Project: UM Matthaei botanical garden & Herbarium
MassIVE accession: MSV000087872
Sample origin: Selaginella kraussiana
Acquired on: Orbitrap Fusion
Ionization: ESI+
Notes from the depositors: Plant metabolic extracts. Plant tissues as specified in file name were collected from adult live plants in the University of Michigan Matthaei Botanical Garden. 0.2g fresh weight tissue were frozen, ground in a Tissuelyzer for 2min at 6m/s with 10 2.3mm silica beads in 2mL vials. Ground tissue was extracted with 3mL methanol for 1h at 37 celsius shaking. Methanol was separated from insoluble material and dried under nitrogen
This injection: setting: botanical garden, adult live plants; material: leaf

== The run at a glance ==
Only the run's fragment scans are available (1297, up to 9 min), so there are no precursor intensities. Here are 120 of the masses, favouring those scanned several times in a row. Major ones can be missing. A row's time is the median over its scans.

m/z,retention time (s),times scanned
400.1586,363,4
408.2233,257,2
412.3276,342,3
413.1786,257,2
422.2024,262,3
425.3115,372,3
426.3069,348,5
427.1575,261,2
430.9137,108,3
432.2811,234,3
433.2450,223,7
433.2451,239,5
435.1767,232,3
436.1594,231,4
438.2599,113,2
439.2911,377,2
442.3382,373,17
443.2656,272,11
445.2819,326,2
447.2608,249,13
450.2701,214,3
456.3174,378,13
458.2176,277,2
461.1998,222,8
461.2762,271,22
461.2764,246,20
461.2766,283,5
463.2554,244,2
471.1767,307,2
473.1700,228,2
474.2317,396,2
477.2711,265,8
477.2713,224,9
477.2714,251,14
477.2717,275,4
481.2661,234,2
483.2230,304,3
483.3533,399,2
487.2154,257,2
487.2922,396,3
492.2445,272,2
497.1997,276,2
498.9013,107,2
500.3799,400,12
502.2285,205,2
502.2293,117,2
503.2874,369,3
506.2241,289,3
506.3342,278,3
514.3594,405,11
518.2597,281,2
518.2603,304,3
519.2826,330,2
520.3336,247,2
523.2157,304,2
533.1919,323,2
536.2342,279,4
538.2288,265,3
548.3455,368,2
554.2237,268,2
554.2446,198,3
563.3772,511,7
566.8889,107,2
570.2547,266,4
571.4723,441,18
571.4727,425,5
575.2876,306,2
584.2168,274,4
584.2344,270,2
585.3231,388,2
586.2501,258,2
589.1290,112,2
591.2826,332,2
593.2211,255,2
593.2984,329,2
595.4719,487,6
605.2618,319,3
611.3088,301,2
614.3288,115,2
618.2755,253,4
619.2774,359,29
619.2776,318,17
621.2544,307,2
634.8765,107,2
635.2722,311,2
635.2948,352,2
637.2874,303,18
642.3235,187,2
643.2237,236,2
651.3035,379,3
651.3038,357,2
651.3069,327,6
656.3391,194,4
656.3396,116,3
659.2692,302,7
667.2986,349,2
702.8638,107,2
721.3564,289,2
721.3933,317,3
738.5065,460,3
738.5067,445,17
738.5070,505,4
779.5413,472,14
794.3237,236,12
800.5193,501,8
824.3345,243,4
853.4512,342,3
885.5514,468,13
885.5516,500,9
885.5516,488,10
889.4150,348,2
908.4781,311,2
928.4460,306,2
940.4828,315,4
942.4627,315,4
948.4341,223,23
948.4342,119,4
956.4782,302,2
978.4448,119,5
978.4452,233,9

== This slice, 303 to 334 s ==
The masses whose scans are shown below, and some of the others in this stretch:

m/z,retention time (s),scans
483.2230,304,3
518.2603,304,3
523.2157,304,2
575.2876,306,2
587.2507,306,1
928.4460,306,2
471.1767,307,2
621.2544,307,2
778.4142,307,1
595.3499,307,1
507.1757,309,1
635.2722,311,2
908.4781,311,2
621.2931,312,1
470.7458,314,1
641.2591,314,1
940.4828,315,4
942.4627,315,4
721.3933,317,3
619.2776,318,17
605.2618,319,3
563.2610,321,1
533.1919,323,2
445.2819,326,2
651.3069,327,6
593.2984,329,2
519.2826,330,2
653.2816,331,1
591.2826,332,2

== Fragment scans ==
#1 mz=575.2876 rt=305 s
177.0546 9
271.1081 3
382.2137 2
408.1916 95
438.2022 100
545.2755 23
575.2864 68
Tentative composition C32H39N4O6+.
Peak assignments:
- m/z 177.0546 C10H9O3+
- m/z 408.1916 C23H26N3O4+ loss of C9H13NO2
- m/z 438.2022 C24H28N3O5+ loss of C8H11NO
- m/z 545.2755 C31H37N4O5+ loss of CH2O
- m/z 575.2864 C32H39N4O6+ (precursor)

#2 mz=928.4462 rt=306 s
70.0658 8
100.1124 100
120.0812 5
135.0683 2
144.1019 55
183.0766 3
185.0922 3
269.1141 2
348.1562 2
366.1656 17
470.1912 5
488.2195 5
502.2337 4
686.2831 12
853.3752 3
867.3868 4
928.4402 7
Small ions: 100.1124 C6H14N+, 70.0658 C4H8N+.

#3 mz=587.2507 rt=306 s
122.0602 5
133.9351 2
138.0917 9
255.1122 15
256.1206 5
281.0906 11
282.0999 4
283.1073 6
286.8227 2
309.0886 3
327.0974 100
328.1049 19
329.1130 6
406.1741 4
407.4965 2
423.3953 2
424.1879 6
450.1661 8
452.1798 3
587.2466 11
Likely formula C32H34N4O7 ([M+H]+, ion C32H35N4O7+).
Peak assignments:
- m/z 122.0602 C7H8NO+
- m/z 138.0917 C8H12NO+
- m/z 255.1122 C15H15N2O2+
- m/z 281.0906 C13H15NO6+•
- m/z 283.1073 C16H15N2O3+
- m/z 327.0974 C17H15N2O5+
- m/z 328.1049 C17H16N2O5+•
- m/z 329.1130 C17H17N2O5+
- m/z 424.1879 C23H26N3O5+ loss of C9H9NO2
- m/z 450.1661 C24H24N3O6+ loss of C8H11NO
- m/z 587.2466 C32H35N4O7+ (precursor)

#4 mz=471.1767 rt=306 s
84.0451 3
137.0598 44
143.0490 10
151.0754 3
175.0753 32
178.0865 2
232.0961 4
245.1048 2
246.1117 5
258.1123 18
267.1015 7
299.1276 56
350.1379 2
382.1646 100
Tentative formulas, best first: C24H27N2O8+ 0.43.

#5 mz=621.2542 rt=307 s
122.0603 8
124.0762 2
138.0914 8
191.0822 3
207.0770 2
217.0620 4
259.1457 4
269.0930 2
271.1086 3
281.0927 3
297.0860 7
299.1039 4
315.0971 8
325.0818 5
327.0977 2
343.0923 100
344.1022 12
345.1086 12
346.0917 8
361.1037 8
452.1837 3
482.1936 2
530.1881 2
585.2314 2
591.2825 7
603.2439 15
Ion C30H36F3N4O7+; neutral C30H35F3N4O7, RDBE 14; structure open.
Peak assignments:
- m/z 138.0914 C8H12NO+
- m/z 603.2439 C30H34F3N4O6+ loss of H2O

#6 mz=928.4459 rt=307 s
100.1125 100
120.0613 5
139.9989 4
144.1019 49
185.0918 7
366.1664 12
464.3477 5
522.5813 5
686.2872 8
Tentative composition C43H71NNaO19+. This ion alone may not settle the call.
Peak assignments:
- m/z 100.1125 C6H14N+
- m/z 144.1019 C7H14NO2+
- m/z 366.1664 C20H25NNaO4+

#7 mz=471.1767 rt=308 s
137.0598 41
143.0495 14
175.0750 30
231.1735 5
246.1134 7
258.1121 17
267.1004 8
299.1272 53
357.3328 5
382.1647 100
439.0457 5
Tentative formulas, best first: C24H27N2O8+ 0.50. Under C24H27N2O8+: peaks explained: 382.1647 C22H24NO5+, 299.1272 C18H19O4+, 258.1121 C15H16NO3+, 246.1134 C14H16NO3+, 231.1735 C16H23O+, 175.0750 C11H11O2+, 143.0495 C10H7O+, 137.0598 C8H9O2+.

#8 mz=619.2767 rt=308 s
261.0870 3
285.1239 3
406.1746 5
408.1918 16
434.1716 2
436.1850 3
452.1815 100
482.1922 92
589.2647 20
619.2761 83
Likely formula C33H38N4O8 ([M+H]+, ion C33H39N4O8+).
Peak assignments:
- m/z 408.1918 C23H26N3O4+
- m/z 452.1815 C24H26N3O6+ loss of C9H13NO2
- m/z 482.1922 C25H28N3O7+ loss of C8H11NO
- m/z 589.2647 C32H37N4O7+ loss of CH2O
- m/z 619.2761 C33H39N4O8+ (precursor)

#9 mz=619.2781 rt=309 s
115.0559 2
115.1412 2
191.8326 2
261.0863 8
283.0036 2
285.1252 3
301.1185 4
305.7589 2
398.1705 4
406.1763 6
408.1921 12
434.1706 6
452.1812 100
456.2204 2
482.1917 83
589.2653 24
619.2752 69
Likely formula C33H38N4O8 ([M+H]+, ion C33H39N4O8+).
Peak assignments:
- m/z 261.0863 C13H13N2O4+
- m/z 398.1705 C21H24N3O5+
- m/z 406.1763 C23H24N3O4+
- m/z 408.1921 C23H26N3O4+
- m/z 434.1706 C24H24N3O5+ loss of C9H15NO3
- m/z 452.1812 C24H26N3O6+ loss of C9H13NO2
- m/z 482.1917 C25H28N3O7+ loss of C8H11NO
- m/z 589.2653 C32H37N4O7+ loss of CH2O
- m/z 619.2752 C33H39N4O8+ (precursor)

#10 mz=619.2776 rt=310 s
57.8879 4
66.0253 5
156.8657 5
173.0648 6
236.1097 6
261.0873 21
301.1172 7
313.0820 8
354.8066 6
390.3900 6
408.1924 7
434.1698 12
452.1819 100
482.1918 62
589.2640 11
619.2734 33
Likely formula C33H38N4O8 ([M+H]+, ion C33H39N4O8+).
Peak assignments:
- m/z 261.0873 C13H13N2O4+
- m/z 301.1172 C16H17N2O4+
- m/z 313.0820 C16H13N2O5+
- m/z 408.1924 C23H26N3O4+
- m/z 434.1698 C24H24N3O5+ loss of C9H15NO3
- m/z 452.1819 C24H26N3O6+ loss of C9H13NO2
- m/z 482.1918 C25H28N3O7+ loss of C8H11NO
- m/z 589.2640 C32H37N4O7+ loss of CH2O
- m/z 619.2734 C33H39N4O8+ (precursor)

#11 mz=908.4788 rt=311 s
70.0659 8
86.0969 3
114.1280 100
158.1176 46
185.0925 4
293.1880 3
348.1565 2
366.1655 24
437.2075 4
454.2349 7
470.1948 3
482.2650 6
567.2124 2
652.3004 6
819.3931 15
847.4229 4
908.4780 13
Small ions: 114.1280 C7H16N+, 70.0659 C4H8N+.

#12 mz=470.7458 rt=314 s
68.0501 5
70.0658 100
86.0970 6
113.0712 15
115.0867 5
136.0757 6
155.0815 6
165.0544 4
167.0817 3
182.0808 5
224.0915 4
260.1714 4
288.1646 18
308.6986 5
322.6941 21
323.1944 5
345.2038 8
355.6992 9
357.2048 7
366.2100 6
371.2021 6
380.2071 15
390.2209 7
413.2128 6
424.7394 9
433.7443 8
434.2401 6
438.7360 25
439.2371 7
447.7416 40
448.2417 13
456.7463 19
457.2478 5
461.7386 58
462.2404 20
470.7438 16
Small ions: 113.0712 C5H9N2O+, 86.0970 C5H12N+, 70.0658 C4H8N+, 68.0501 C4H6N+.

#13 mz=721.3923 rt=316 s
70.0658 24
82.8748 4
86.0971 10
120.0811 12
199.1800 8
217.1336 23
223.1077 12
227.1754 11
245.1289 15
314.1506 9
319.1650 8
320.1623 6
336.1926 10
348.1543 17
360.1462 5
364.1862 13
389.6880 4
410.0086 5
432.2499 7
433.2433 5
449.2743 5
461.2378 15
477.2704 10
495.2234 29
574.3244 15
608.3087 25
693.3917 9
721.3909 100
Small ions: 120.0811 C8H10N+, 86.0971 C5H12N+, 70.0658 C4H8N+.

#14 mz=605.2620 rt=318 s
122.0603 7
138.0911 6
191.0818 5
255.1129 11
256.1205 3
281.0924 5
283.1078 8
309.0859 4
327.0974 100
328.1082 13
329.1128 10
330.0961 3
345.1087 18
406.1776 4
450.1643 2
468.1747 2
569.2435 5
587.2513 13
Likely formula C32H36N4O8 ([M+H]+, ion C32H37N4O8+). Likely class: Tetrapyrroles and derivatives.
Peak assignments:
- m/z 122.0603 C7H8NO+
- m/z 138.0911 C8H12NO+
- m/z 191.0818 C10H11N2O2+
- m/z 255.1129 C15H15N2O2+
- m/z 281.0924 C16H13N2O3+
- m/z 283.1078 C16H15N2O3+
- m/z 327.0974 C17H15N2O5+
- m/z 328.1082 C20H14N3O2+
- m/z 329.1128 C17H17N2O5+
- m/z 345.1087 C17H17N2O6+
- m/z 406.1776 C23H24N3O4+ loss of C9H13NO4
- m/z 587.2513 C32H35N4O7+ loss of H2O

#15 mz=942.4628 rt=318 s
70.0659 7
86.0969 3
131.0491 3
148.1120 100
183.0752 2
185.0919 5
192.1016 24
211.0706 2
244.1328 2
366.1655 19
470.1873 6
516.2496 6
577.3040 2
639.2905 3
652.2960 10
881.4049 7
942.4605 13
Small ions: 148.1120 C10H14N+, 70.0659 C4H8N+.

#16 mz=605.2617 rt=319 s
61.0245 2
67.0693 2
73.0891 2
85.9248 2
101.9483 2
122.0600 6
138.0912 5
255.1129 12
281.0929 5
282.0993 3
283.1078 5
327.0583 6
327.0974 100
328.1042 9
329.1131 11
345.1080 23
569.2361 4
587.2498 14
Likely formula C32H36N4O8 ([M+H]+, ion C32H37N4O8+). Likely class: Tetrapyrroles and derivatives.
Peak assignments:
- m/z 122.0600 C7H8NO+
- m/z 138.0912 C8H12NO+
- m/z 255.1129 C15H15N2O2+
- m/z 281.0929 C16H13N2O3+
- m/z 283.1078 C16H15N2O3+
- m/z 327.0583 C11H11N4O8+
- m/z 327.0974 C17H15N2O5+
- m/z 328.1042 C14H18NO8+
- m/z 329.1131 C17H17N2O5+
- m/z 345.1080 C17H17N2O6+
- m/z 587.2498 C32H35N4O7+ loss of H2O

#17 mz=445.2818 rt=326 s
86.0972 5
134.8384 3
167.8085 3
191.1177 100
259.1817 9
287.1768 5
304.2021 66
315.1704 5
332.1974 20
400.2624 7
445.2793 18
Likely formula C24H36N4O4 ([M+H]+, ion C24H37N4O4+).
Peak assignments:
- m/z 86.0972 C5H12N+
- m/z 191.1177 C11H15N2O+
- m/z 259.1817 C16H23N2O+ loss of C8H14N2O3
- m/z 287.1768 C17H23N2O2+ loss of C7H14N2O2
- m/z 304.2021 C17H26N3O2+ loss of C7H11NO2
- m/z 315.1704 C18H23N2O3+ loss of C6H14N2O
- m/z 332.1974 C18H26N3O3+ loss of C6H11NO
- m/z 445.2793 C24H37N4O4+ (precursor)

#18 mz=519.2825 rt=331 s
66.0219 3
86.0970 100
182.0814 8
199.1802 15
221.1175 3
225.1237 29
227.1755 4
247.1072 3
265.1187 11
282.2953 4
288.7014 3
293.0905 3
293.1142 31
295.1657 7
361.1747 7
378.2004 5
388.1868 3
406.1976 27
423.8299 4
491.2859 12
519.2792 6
Likely formula C26H38N4O7 ([M+H]+, ion C26H39N4O7+).
Peak assignments:
- m/z 86.0970 C5H12N+
- m/z 182.0814 C9H12NO3+
- m/z 199.1802 C11H23N2O+
- m/z 225.1237 C11H17N2O3+
- m/z 265.1187 C13H17N2O4+
- m/z 293.1142 C14H17N2O5+
- m/z 295.1657 C15H23N2O4+
- m/z 361.1747 C19H25N2O5+ loss of C7H14N2O2
- m/z 406.1976 C20H28N3O6+ loss of C6H11NO
- m/z 491.2859 C25H39N4O6+ loss of CO
- m/z 519.2792 C26H39N4O7+ (precursor)

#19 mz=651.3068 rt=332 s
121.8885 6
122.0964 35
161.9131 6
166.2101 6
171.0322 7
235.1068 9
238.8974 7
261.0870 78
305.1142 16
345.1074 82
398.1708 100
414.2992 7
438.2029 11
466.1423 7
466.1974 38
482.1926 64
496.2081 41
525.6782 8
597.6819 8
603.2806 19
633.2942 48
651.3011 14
C37H45F2N2O4S+ fits the precursor's mass; [M+H]+ of C37H44F2N2O4S. Structure not assigned.
Peak assignments:
- m/z 122.0964 C8H12N+
- m/z 398.1708 C27H22F2N+
- m/z 438.2029 C30H26F2N+
- m/z 603.2806 C36H42FNO4S+•
- m/z 633.2942 C37H43F2N2O3S+ loss of H2O
- m/z 651.3011 C37H45F2N2O4S+ (precursor)

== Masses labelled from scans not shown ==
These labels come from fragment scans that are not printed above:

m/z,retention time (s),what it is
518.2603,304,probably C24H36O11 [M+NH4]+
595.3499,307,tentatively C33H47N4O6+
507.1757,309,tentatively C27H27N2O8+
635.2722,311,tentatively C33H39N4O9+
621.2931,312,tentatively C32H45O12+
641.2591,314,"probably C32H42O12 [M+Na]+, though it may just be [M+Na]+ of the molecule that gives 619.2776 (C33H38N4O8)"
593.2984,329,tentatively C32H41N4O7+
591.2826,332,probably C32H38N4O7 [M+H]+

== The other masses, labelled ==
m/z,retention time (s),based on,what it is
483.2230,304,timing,probably [M+H-H2O]+ of the molecule that gives 518.2603 (C24H36O11)
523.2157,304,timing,probably [M+Na]+ of the molecule that gives 518.2603 (C24H36O11)
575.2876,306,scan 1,tentatively C32H39N4O6+
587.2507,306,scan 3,probably C32H34N4O7 [M+H]+
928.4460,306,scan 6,tentatively C43H71NNaO19+
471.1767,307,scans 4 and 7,unknown
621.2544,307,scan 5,C30H36F3N4O7+
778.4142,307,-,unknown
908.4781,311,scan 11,unknown
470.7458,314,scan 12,unknown
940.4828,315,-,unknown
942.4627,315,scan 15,unknown
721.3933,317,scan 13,unknown
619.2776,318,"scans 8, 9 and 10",probably C33H38N4O8 [M+H]+
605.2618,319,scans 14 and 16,probably C32H36N4O8 [M+H]+
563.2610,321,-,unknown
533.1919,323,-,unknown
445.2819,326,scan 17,probably C24H36N4O4 [M+H]+
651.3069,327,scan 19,probably C37H44F2N2O4S [M+H]+
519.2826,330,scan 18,probably C26H38N4O7 [M+H]+
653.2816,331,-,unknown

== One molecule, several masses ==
- At 304 s, 3 masses probably come from one molecule, C24H36O11: 518.2603 [M+NH4]+, 523.2157 [M+Na]+ and 483.2230 [M+H-H2O]+.